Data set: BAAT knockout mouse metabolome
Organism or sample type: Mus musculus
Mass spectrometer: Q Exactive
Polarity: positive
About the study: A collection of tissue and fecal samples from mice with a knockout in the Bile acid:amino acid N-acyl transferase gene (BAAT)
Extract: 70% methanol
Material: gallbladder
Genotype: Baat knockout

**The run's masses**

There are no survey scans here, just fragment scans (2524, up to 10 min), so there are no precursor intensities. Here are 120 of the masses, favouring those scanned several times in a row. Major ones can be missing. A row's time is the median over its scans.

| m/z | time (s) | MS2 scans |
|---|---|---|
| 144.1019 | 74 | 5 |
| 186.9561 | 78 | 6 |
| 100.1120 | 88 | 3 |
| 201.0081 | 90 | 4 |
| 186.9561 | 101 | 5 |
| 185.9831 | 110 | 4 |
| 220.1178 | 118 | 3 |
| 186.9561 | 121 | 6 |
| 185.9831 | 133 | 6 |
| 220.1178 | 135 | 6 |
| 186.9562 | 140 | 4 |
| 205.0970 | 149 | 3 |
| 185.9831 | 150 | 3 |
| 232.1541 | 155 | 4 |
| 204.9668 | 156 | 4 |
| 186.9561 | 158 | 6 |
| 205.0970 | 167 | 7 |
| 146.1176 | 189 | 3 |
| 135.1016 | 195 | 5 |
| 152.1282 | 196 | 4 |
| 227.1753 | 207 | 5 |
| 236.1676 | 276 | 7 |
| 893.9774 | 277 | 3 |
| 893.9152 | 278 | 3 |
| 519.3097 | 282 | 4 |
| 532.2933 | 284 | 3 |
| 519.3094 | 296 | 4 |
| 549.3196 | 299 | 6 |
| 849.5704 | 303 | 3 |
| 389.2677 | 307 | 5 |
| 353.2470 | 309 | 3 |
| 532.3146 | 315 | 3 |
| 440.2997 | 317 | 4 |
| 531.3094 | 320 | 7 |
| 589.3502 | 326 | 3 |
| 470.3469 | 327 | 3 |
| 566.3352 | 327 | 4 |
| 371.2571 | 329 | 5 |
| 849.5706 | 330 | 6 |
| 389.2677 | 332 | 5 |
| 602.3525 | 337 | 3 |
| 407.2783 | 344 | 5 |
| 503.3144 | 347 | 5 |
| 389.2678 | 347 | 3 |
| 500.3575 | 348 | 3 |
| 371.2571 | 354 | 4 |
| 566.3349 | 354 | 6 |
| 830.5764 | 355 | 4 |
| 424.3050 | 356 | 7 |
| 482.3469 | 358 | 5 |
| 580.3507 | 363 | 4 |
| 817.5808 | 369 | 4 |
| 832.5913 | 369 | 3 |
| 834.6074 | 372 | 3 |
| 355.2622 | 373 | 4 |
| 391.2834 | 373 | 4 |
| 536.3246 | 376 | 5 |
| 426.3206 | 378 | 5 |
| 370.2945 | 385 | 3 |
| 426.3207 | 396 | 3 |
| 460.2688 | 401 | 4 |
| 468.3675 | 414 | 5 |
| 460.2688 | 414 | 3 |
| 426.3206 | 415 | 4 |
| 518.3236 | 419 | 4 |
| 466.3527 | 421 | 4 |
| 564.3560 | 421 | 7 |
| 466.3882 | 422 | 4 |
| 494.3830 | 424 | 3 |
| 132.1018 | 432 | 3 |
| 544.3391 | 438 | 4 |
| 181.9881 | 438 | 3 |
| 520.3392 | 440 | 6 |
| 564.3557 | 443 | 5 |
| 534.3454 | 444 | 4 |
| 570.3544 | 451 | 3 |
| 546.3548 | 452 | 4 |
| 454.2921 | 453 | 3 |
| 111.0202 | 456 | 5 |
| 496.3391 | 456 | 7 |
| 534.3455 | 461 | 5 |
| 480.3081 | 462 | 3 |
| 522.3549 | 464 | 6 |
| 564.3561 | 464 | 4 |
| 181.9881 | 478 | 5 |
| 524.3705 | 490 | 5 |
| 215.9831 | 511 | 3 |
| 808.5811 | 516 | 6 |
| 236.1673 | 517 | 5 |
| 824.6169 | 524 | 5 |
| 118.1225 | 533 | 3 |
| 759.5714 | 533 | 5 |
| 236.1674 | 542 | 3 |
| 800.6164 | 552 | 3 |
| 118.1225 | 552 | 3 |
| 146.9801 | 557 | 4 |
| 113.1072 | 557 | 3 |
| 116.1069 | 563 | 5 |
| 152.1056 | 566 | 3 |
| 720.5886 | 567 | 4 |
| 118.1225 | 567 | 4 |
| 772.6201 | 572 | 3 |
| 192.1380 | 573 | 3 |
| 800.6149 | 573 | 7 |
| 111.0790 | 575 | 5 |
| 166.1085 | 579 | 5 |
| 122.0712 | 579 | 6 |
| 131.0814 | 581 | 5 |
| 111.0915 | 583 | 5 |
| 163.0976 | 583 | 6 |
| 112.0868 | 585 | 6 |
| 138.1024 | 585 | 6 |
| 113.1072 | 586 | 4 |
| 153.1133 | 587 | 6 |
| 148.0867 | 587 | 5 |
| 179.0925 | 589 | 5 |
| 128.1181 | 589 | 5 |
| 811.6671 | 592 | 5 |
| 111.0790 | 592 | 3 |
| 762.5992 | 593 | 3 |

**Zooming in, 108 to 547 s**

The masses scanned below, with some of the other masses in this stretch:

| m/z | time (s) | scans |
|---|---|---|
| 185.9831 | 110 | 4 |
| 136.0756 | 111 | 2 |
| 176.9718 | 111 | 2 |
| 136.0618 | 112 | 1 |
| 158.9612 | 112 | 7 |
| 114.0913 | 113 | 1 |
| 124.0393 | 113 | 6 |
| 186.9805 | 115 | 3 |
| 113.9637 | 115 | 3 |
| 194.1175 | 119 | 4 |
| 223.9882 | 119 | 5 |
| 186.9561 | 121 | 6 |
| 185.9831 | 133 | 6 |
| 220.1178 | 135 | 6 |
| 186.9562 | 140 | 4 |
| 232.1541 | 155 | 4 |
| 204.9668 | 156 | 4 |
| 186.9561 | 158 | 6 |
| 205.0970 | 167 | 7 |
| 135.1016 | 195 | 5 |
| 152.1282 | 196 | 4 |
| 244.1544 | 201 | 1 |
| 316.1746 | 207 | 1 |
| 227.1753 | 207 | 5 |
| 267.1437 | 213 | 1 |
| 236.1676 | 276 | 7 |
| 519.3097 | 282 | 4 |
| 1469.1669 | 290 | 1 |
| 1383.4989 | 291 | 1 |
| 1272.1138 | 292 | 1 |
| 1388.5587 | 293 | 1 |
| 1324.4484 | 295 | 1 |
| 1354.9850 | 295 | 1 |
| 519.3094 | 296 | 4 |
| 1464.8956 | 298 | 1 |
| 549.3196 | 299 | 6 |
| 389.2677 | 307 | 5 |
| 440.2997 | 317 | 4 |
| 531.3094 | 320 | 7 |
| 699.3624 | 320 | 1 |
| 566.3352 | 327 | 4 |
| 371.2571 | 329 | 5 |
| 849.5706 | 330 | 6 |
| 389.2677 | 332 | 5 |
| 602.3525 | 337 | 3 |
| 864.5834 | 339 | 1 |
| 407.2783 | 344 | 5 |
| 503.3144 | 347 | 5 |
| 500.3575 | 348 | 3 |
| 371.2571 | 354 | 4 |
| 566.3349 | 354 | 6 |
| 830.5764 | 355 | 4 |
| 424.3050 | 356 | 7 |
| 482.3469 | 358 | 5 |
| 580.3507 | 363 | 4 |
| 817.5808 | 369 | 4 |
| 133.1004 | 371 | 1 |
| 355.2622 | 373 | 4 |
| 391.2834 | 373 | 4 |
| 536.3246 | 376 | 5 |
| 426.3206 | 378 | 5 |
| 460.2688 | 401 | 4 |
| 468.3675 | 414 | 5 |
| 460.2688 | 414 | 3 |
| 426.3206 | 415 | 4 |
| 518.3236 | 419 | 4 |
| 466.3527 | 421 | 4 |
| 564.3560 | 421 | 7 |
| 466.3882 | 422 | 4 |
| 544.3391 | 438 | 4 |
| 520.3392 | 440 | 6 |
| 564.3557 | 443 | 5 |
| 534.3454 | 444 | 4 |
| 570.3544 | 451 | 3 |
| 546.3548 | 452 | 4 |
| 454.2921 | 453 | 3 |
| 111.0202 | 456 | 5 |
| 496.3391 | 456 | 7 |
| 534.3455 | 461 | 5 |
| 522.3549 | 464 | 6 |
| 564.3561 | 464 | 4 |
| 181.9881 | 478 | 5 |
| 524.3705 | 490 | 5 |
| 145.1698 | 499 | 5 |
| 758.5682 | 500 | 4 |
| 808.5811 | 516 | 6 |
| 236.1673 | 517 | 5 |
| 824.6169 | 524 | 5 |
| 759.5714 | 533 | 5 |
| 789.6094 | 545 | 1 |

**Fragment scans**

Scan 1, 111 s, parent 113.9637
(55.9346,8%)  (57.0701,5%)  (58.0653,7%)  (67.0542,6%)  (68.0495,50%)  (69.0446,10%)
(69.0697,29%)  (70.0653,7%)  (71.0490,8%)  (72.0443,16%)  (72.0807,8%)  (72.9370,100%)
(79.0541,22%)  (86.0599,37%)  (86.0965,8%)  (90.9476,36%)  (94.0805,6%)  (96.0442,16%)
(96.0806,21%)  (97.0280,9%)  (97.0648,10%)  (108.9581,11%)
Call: Likely iron adduct ion: FeC2H4NO+. Confidence 0.97.

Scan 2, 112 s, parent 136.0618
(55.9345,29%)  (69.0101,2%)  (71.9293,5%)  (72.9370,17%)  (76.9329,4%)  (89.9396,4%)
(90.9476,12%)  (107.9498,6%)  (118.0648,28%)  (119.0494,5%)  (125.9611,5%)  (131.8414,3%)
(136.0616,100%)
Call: Best ion formula, uncertain: C5H6N5+.

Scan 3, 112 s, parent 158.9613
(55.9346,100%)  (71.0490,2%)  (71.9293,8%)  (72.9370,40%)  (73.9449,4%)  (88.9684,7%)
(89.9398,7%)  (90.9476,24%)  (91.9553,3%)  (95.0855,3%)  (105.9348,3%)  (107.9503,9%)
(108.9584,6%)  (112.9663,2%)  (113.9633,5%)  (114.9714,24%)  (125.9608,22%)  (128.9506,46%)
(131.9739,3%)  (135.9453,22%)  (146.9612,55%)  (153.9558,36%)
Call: Likely inorganic or metal-containing ion. Confidence 0.80.

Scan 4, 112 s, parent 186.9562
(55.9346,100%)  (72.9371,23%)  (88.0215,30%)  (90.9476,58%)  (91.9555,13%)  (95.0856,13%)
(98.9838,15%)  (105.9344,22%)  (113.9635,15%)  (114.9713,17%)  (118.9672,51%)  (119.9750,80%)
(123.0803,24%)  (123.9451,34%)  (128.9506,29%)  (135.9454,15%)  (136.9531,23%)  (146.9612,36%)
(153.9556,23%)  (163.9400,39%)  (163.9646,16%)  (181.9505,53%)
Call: Likely inorganic or metal-containing ion. Confidence 0.80.

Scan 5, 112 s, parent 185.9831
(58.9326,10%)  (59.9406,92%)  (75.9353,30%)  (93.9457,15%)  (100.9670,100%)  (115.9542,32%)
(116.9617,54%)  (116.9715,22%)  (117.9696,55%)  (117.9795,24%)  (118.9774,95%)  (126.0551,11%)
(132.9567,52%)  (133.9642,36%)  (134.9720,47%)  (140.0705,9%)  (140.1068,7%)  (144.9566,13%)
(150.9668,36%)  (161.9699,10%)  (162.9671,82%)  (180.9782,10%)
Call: Likely inorganic or metal-containing ion. Confidence 0.80.

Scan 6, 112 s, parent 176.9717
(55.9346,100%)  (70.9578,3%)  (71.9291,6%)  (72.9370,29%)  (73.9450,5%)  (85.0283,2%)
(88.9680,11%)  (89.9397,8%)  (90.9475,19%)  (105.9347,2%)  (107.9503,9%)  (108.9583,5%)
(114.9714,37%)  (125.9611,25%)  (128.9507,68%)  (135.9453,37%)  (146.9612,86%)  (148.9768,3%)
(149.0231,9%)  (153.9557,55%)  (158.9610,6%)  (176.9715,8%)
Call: Likely inorganic or metal-containing ion. Confidence 0.80.

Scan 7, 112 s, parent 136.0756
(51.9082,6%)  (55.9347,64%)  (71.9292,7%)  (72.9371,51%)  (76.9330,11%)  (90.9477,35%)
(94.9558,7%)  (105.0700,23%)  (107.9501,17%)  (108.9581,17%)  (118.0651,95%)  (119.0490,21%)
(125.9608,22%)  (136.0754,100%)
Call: The ion is C8H10NO+.

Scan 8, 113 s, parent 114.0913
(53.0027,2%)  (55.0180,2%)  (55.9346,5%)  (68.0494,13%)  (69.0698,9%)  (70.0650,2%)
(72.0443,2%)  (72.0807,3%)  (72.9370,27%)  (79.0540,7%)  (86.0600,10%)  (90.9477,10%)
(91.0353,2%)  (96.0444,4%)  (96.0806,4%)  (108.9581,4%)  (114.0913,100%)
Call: Likely formula C6H11NO ([M+H]+, ion C6H12NO+).

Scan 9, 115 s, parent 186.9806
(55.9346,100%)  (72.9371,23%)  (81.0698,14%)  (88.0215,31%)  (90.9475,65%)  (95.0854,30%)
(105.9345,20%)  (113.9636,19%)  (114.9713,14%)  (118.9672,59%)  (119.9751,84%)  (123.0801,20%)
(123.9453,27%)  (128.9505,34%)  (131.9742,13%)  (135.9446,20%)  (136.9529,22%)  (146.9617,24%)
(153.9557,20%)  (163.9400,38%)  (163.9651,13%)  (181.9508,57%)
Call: Likely inorganic or metal-containing ion. Confidence 0.80.

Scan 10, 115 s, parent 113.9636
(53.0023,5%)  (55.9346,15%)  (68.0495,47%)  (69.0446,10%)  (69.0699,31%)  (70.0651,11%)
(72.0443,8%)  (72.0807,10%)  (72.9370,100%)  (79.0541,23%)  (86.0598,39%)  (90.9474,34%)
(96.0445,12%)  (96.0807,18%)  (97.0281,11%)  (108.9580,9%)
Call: Likely iron adduct ion: FeC2H4NO+. Confidence 0.97.

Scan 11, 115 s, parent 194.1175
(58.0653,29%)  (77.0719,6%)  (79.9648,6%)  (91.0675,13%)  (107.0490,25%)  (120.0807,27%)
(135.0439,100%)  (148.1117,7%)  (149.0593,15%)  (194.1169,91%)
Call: [M]+ of C11H16NO2; best candidate, uncertain: (4-carboxyphenyl)methyl-trimethylazanium, C[N+](C)(C)Cc1ccc(C(=O)O)cc1. Confidence 0.54.
Chance of each structure for C11H16NO2 [M]+:
- (4-carboxyphenyl)methyl-trimethylazanium, C[N+](C)(C)Cc1ccc(C(=O)O)cc1 (0.54)
- (3-carboxyphenyl)methyl-trimethylazanium, C[N+](C)(C)Cc1cccc(C(=O)O)c1 (0.06)
- not listed (0.40)
Annotated peaks:
- 194.1169 precursor
- 149.0593 C9H9O2+ loss of C2H7N
- 148.1117 C10H14N+ loss of CH2O2
- 135.0439 C8H7O2+ loss of C3H9N
- 120.0807 C8H10N+ loss of C3H6O2
- 107.0490 C7H7O+ loss of C4H9NO
- 58.0653 C3H8N+

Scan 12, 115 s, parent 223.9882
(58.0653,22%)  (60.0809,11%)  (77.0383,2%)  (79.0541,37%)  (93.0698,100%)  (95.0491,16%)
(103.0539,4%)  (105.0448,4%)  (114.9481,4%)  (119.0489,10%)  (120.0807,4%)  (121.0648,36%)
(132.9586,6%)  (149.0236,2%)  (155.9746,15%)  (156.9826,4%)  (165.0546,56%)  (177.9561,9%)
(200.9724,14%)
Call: Not annotated.

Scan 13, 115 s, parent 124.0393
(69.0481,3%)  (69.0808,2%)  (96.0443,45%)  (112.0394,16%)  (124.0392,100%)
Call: Best ion formula, uncertain: C6H6NO2+. Confidence 0.68.
Annotated peaks:
- 124.0392 precursor
- 96.0443 C5H6NO+ loss of CO

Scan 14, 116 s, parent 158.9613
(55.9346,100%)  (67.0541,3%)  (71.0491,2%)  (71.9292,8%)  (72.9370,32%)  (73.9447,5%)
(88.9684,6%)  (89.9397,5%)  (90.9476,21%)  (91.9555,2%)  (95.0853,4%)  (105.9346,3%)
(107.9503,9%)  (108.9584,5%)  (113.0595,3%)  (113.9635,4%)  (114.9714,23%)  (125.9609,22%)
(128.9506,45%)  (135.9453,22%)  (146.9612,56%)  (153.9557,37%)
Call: Likely inorganic or metal-containing ion. Confidence 0.80.

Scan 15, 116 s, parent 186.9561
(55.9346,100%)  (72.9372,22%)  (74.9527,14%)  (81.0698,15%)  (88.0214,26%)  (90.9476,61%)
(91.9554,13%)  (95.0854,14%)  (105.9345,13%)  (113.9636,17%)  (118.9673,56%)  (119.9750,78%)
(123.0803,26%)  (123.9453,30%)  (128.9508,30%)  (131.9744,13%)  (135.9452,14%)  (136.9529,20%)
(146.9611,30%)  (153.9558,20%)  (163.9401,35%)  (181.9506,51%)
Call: Likely inorganic or metal-containing ion. Confidence 0.80.

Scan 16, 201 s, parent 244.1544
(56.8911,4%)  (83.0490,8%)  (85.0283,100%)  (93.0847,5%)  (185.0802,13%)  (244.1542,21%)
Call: The ion is C12H22NO4+. Confidence 1.00. Class: Fatty Acyls.
Annotated peaks:
- 244.1542 precursor
- 185.0802 C9H13O4+ loss of C3H9N
- 85.0283 C4H5O2+
- 83.0490 C5H7O+

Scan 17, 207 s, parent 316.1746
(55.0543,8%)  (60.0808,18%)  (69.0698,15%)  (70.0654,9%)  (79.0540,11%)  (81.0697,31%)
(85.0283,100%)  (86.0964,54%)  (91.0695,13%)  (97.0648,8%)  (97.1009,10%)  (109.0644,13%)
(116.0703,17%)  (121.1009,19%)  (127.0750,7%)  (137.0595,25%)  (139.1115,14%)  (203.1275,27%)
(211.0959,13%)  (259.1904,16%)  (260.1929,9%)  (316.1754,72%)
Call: Level 3: CAR 8:2;O2 | C15H25NO6 | [M+H]+.
Annotated peaks:
- 316.1754 precursor
- 211.0959 C11H15O4+
- 203.1275 C10H19O4+
- 139.1115 C9H15O+
- 137.0595 C8H9O2+
- 127.0750 C7H11O2+
- 121.1009 C9H13+
- 116.0703 C5H10NO2+
- 109.0644 C7H9O+
- 97.1009 C7H13+
- 97.0648 C6H9O+
- 86.0964 C5H12N+
- 85.0283 C4H5O2+
- 81.0697 C6H9+
- 79.0540 C6H7+
- 70.0654 C4H8N+
- 69.0698 C5H9+
- 60.0808 C3H10N+
- 55.0543 C4H7+

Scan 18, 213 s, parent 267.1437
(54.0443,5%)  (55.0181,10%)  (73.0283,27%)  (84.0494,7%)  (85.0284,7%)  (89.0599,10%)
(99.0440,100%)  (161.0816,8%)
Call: Likely formula C11H22O7 ([M+H]+, ion C11H23O7+). Confidence 0.97.
Chance of each structure for C11H22O7 [M+H]+:
- O=C(O)CCOCCOCCOCCOCCO (in silico) (0.04)
- O=C(CCO)OCCOCCOCCOCCO (in silico) (0.03)
- O=C(CCOCCO)OCCOCCOCCO (in silico) (0.03)
- not listed (0.90)
Annotated peaks:
- 161.0816 C7H13O4+
- 99.0440 C5H7O2+
- 89.0599 C4H9O2+
- 85.0284 C4H5O2+
- 73.0283 C3H5O2+
- 55.0181 C3H3O+

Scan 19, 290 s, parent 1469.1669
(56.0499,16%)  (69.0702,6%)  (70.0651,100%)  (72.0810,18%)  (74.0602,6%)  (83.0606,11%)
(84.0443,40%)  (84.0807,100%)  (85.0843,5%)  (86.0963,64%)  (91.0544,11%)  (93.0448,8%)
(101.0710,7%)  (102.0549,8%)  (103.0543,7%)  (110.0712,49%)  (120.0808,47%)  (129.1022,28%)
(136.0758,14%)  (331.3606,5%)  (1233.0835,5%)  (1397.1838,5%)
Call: Low-mass fragments fit 136.0758 C8H10NO+, 129.1022 C6H13N2O+, 120.0808 C8H10N+, 110.0712 C5H8N3+, 103.0543 C8H7+, 102.0549 C4H8NO2+, 101.0710 C4H9N2O+, 93.0448 C5H5N2+, 91.0544 C7H7+, 86.0963 C5H12N+, 84.0807 C5H10N+, 84.0443 C4H6NO+, 83.0606 C4H7N2+, 74.0602 C3H8NO+, 72.0810 C4H10N+, 70.0651 C4H8N+, 69.0702 C5H9+, 56.0499 C3H6N+. Commonly read as 120.0808 (phenylalanine immonium), 110.0712 (histidine immonium), 86.0963 (leucine or isoleucine immonium), though other structures fit.

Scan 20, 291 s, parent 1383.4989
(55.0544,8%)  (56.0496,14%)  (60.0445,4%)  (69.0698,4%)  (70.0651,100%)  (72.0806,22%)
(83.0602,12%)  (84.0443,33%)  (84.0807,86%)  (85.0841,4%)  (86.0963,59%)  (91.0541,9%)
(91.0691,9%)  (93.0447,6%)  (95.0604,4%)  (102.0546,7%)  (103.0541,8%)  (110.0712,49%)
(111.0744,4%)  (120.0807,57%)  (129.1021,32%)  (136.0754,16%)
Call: Low-mass fragments fit 136.0754 C8H10NO+, 129.1021 C6H13N2O+, 120.0807 C8H10N+, 110.0712 C5H8N3+, 103.0541 C8H7+, 102.0546 C4H8NO2+, 93.0447 C5H5N2+, 91.0541 C7H7+, 86.0963 C5H12N+, 84.0807 C5H10N+, 84.0443 C4H6NO+, 83.0602 C4H7N2+, 72.0806 C4H10N+, 70.0651 C4H8N+, 56.0496 C3H6N+, 55.0544 C4H7+. Commonly read as 136.0754 (tyrosine immonium), 120.0807 (phenylalanine immonium), 110.0712 (histidine immonium), though other structures fit.

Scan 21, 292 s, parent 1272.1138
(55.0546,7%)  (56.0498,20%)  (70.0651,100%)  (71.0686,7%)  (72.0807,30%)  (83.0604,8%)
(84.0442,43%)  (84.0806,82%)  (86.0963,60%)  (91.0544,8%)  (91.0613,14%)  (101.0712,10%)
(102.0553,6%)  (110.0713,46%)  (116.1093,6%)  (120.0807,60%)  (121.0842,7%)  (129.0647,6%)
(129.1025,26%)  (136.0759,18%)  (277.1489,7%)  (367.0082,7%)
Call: Low-mass fragments fit 136.0759 C8H10NO+, 129.1025 C6H13N2O+, 120.0807 C8H10N+, 110.0713 C5H8N3+, 102.0553 C4H8NO2+, 101.0712 C4H9N2O+, 91.0544 C7H7+, 86.0963 C5H12N+, 84.0806 C5H10N+, 84.0442 C4H6NO+, 83.0604 C4H7N2+, 72.0807 C4H10N+, 70.0651 C4H8N+, 56.0498 C3H6N+, 55.0546 C4H7+. Commonly read as 136.0759 (tyrosine immonium), 120.0807 (phenylalanine immonium), 110.0713 (histidine immonium), though other structures fit.

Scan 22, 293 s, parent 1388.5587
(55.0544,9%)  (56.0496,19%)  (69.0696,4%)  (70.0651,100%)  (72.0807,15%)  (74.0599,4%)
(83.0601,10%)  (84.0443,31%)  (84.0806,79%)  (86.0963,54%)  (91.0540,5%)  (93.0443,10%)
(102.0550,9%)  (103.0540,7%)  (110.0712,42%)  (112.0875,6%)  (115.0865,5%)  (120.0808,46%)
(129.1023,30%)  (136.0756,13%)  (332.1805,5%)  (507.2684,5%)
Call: Low-mass fragments fit 136.0756 C8H10NO+, 129.1023 C6H13N2O+, 120.0808 C8H10N+, 110.0712 C5H8N3+, 103.0540 C8H7+, 102.0550 C4H8NO2+, 93.0443 C5H5N2+, 91.0540 C7H7+, 86.0963 C5H12N+, 84.0806 C5H10N+, 84.0443 C4H6NO+, 83.0601 C4H7N2+, 72.0807 C4H10N+, 70.0651 C4H8N+, 56.0496 C3H6N+, 55.0544 C4H7+. Commonly read as 120.0808 (phenylalanine immonium), 110.0712 (histidine immonium), 86.0963 (leucine or isoleucine immonium), though other structures fit.

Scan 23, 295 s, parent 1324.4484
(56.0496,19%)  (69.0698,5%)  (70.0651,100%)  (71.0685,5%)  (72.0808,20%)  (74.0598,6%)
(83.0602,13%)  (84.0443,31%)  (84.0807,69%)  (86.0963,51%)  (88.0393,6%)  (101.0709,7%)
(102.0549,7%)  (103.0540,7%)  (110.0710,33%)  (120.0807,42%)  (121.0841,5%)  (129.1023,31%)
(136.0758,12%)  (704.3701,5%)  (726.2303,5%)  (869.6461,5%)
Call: Low-mass fragments fit 136.0758 C8H10NO+, 129.1023 C6H13N2O+, 120.0807 C8H10N+, 110.0710 C5H8N3+, 103.0540 C8H7+, 102.0549 C4H8NO2+, 101.0709 C4H9N2O+, 88.0393 C3H6NO2+, 86.0963 C5H12N+, 84.0807 C5H10N+, 84.0443 C4H6NO+, 83.0602 C4H7N2+, 74.0598 C3H8NO+, 72.0808 C4H10N+, 70.0651 C4H8N+, 56.0496 C3H6N+. Commonly read as 120.0807 (phenylalanine immonium), 110.0710 (histidine immonium), 86.0963 (leucine or isoleucine immonium), though other structures fit.

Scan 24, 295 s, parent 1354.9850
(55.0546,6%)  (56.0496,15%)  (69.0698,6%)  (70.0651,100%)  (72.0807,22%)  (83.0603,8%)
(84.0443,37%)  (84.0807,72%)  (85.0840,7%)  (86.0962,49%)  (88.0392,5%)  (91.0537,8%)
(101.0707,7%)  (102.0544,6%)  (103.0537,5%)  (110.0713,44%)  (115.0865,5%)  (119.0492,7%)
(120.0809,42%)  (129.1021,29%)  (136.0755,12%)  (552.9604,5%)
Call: Low-mass fragments fit 136.0755 C8H10NO+, 129.1021 C6H13N2O+, 120.0809 C8H10N+, 115.0865 C5H11N2O+, 110.0713 C5H8N3+, 103.0537 C8H7+, 102.0544 C4H8NO2+, 101.0707 C4H9N2O+, 91.0537 C7H7+, 88.0392 C3H6NO2+, 86.0962 C5H12N+, 84.0807 C5H10N+, 84.0443 C4H6NO+, 83.0603 C4H7N2+, 72.0807 C4H10N+, 70.0651 C4H8N+, 69.0698 C5H9+, 56.0496 C3H6N+, 55.0546 C4H7+. Commonly read as 120.0809 (phenylalanine immonium), 110.0713 (histidine immonium), 86.0962 (leucine or isoleucine immonium), though other structures fit.

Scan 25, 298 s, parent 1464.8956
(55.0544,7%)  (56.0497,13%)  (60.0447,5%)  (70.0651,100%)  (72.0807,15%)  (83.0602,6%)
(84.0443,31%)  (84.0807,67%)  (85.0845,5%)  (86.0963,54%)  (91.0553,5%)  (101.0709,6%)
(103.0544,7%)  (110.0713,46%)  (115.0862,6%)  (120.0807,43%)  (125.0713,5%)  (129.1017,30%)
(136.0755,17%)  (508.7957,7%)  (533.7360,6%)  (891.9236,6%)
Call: Low-mass fragments fit 136.0755 C8H10NO+, 129.1017 C6H13N2O+, 125.0713 C6H9N2O+, 120.0807 C8H10N+, 115.0862 C5H11N2O+, 110.0713 C5H8N3+, 103.0544 C8H7+, 101.0709 C4H9N2O+, 86.0963 C5H12N+, 84.0807 C5H10N+, 84.0443 C4H6NO+, 83.0602 C4H7N2+, 72.0807 C4H10N+, 70.0651 C4H8N+, 56.0497 C3H6N+, 55.0544 C4H7+. Commonly read as 136.0755 (tyrosine immonium), 120.0807 (phenylalanine immonium), 110.0713 (histidine immonium), though other structures fit.

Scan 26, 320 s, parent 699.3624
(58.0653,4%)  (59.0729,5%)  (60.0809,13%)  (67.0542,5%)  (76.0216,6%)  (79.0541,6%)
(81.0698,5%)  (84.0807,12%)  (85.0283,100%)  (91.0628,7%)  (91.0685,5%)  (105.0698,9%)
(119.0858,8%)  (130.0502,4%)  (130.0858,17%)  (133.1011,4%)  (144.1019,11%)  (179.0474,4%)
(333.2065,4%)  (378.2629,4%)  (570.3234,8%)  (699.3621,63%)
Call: Formula candidates: C41H51N2O8+ 0.08. Low-mass fragments fit 144.1019 C7H14NO2+, 130.0858 C6H12NO2+, 119.0858 C9H11+, 105.0698 C8H9+, 85.0283 C4H5O2+, 84.0807 C5H10N+, 79.0541 C6H7+, 67.0542 C5H7+, 60.0809 C3H10N+. Commonly read as 85.0283 (the acylcarnitine marker), though other structures fit.

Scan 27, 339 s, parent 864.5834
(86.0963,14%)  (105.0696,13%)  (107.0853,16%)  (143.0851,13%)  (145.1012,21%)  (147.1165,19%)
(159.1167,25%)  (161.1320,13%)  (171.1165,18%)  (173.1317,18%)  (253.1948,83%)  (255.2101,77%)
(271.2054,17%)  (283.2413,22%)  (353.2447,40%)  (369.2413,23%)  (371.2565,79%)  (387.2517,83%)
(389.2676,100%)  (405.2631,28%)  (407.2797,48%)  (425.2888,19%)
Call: Best ion formula, uncertain: C44H78N7O10+. Another ion of the same compound would help confirm this. Confidence 0.57.
Annotated peaks:
- 425.2888 C24H41O6+
- 389.2676 C24H37O4+
- 387.2517 C24H35O4+
- 369.2413 C24H33O3+
- 353.2447 C20H29N6+
- 283.2413 C21H31+
- 271.2054 C19H27O+
- 255.2101 C19H27+
- 253.1948 C19H25+
- 173.1317 C13H17+
- 171.1165 C13H15+
- 161.1320 C12H17+
- 159.1167 C12H15+
- 147.1165 C11H15+
- 145.1012 C11H13+
- 143.0851 C11H11+
- 107.0853 C8H11+
- 105.0696 C8H9+
- 86.0963 C5H12N+

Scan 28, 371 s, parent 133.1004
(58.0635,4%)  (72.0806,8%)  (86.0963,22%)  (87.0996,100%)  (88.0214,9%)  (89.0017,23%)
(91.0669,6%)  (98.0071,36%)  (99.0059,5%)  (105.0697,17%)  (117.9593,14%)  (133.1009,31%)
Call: Neutral losses: C2H4 to 105.0697. Low-mass fragments fit 105.0697 C8H9+.

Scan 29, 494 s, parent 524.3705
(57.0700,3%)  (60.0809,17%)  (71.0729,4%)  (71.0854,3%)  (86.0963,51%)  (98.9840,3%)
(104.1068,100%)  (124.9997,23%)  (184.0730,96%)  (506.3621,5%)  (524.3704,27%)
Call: LPC 18:0, C26H54NO7P, [M+H]+; lysophosphatidylcholine by its class-specific fragments.
Annotated peaks:
- 524.3704 precursor
- 184.0730 C5H15NO4P+
- 124.9997 C2H6O4P+
- 104.1068 C5H14NO+
- 86.0963 C5H12N+
- 60.0809 C3H10N+

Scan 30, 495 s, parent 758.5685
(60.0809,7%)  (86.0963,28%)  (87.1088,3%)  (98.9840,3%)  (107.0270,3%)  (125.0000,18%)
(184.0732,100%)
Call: Fragments are those of a phosphatidylcholine. Mass fits PC 34:2, C42H80NO8P, as [M+H]+. Sum composition; the individual chains are not resolved.
Annotated peaks:
- 184.0732 C5H15NO4P+
- 125.0000 C2H6O4P+
- 86.0963 C5H12N+
- 60.0809 C3H10N+

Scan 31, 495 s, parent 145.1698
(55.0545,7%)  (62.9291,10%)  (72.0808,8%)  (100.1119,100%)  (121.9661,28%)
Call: Likely formula C8H20N2 ([M+H]+, ion C8H21N2+). Confidence 0.99.
Annotated peaks:
- 100.1119 C6H14N+ loss of C2H7N
- 72.0808 C4H10N+ loss of C4H11N
- 55.0545 C4H7+

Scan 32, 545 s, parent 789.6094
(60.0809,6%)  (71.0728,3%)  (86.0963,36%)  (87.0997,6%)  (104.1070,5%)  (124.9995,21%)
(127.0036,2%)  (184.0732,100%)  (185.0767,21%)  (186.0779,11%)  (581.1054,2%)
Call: Low-mass fragments fit 86.0963 C5H12N+, 60.0809 C3H10N+.

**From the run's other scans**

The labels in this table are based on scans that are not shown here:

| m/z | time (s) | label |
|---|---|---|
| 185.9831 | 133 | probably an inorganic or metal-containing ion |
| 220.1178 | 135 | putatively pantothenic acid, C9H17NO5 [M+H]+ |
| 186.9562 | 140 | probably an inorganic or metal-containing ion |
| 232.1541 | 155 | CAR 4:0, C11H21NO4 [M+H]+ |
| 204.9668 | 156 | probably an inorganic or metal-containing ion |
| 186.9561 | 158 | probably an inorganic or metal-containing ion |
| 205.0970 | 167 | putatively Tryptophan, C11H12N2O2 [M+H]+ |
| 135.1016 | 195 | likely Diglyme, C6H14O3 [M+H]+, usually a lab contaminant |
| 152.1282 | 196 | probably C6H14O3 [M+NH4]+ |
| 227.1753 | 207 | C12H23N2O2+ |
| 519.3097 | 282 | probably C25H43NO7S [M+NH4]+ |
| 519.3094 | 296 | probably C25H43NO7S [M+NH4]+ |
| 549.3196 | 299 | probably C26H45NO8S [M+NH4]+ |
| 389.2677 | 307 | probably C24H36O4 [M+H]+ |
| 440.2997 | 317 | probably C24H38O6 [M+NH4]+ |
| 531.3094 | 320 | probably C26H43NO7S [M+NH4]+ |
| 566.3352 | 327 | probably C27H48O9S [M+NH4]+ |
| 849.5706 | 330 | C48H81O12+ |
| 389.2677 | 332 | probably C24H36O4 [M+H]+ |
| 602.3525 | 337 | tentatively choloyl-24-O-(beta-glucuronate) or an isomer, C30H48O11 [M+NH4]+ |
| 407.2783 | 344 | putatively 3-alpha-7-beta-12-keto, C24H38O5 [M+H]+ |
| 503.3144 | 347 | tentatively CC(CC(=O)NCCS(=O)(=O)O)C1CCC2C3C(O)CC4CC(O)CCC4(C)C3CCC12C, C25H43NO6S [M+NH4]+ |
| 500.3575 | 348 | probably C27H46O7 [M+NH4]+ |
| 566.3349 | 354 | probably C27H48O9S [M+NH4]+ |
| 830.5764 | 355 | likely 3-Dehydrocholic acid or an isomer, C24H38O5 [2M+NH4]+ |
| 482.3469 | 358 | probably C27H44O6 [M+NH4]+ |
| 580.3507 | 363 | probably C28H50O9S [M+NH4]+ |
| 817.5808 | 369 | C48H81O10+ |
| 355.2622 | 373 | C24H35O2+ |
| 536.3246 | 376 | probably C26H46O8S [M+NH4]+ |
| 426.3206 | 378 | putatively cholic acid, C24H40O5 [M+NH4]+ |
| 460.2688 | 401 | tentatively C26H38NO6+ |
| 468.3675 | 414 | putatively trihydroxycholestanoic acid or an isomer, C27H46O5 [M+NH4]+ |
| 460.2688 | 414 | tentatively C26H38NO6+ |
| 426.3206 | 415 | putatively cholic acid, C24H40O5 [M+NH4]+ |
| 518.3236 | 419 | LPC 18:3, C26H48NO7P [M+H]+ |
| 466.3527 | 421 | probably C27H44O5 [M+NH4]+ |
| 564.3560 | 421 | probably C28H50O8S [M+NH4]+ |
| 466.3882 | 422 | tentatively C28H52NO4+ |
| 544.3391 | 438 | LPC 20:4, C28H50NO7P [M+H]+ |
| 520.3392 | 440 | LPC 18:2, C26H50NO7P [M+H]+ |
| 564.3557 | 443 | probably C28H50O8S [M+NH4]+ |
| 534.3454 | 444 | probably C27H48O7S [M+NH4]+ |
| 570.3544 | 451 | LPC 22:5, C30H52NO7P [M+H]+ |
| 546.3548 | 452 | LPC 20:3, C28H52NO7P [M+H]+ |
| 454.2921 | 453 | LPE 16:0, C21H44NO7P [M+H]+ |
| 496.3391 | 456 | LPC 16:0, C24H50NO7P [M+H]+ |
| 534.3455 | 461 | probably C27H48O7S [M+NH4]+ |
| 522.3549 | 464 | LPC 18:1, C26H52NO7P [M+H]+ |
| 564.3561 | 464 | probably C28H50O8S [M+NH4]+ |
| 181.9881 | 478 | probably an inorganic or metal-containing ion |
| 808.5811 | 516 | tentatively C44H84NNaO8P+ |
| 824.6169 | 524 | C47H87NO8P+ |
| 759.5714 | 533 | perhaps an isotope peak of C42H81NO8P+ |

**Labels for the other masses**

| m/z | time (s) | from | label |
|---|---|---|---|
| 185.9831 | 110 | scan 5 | probably an inorganic or metal-containing ion |
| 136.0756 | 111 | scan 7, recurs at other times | probably C8H10NO+ (perhaps background, or a peak's tail) |
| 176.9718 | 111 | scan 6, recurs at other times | probably an inorganic or metal-containing ion (perhaps background, or a peak's tail) |
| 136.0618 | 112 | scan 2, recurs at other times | tentatively C5H6N5+ (perhaps background, or a peak's tail) |
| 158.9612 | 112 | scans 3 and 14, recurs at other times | probably an inorganic or metal-containing ion (perhaps background, or a peak's tail) |
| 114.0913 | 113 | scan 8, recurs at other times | probably C6H11NO [M+H]+ (perhaps background, or a peak's tail) |
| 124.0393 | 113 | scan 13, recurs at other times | tentatively C6H6NO2+ (perhaps background, or a peak's tail) |
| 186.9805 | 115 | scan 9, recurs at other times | probably an inorganic or metal-containing ion (perhaps background, or a peak's tail) |
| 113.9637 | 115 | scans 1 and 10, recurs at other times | probably an iron adduct ion (perhaps background, or a peak's tail) |
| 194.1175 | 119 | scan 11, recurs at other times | tentatively (4-carboxyphenyl)methyl-trimethylazanium, C11H16NO2 [M]+, usually a lab contaminant (perhaps background, or a peak's tail) |
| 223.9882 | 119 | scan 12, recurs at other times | unknown (perhaps background, or a peak's tail) |
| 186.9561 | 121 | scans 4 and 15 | probably an inorganic or metal-containing ion |
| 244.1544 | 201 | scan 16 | C12H22NO4+ |
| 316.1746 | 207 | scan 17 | CAR 8:2;O2, C15H25NO6 [M+H]+ |
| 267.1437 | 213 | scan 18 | probably C11H22O7 [M+H]+ |
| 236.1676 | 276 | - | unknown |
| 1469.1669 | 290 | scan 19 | unknown |
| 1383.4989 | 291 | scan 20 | unknown |
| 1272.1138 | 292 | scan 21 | unknown |
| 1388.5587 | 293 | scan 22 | unknown |
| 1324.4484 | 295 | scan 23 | unknown |
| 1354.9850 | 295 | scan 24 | unknown |
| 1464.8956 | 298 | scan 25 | unknown |
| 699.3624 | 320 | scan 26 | unknown |
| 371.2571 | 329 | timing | probably [M+H-H2O]+ of the molecule that gives 389.2677 (C24H36O4) |
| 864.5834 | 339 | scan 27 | tentatively C44H78N7O10+ |
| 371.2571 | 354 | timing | probably [M+H-2H2O]+ of the molecule that gives 830.5764 (likely 3-Dehydrocholic acid or an isomer) |
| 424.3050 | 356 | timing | probably [M+NH4]+ of the molecule that gives 830.5764 (likely 3-Dehydrocholic acid or an isomer) |
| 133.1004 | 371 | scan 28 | unknown |
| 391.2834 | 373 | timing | probably [M+H-H2O]+ of the molecule that gives 426.3206 (putatively cholic acid) |
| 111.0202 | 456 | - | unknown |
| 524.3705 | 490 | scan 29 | LPC 18:0, C26H54NO7P [M+H]+ |
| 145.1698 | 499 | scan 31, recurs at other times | probably C8H20N2 [M+H]+ (perhaps background, or a peak's tail) |
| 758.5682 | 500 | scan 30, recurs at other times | PC 34:2, C42H80NO8P [M+H]+ (perhaps background, or a peak's tail) |
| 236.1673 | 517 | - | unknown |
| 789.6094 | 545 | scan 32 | unknown |

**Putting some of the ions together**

- At 332 s, 2 masses probably come from one molecule, C24H36O4: 389.2677 [M+H]+ and 371.2571 [M+H-H2O]+.
- At 355 s, 3 masses probably come from one molecule, likely 3-Dehydrocholic acid or an isomer (C24H38O5): 830.5764 [2M+NH4]+, 424.3050 [M+NH4]+ and 371.2571 [M+H-2H2O]+.
- At 378 s, 2 masses probably come from one molecule, putatively cholic acid (C24H40O5): 426.3206 [M+NH4]+ and 391.2834 [M+H-H2O]+.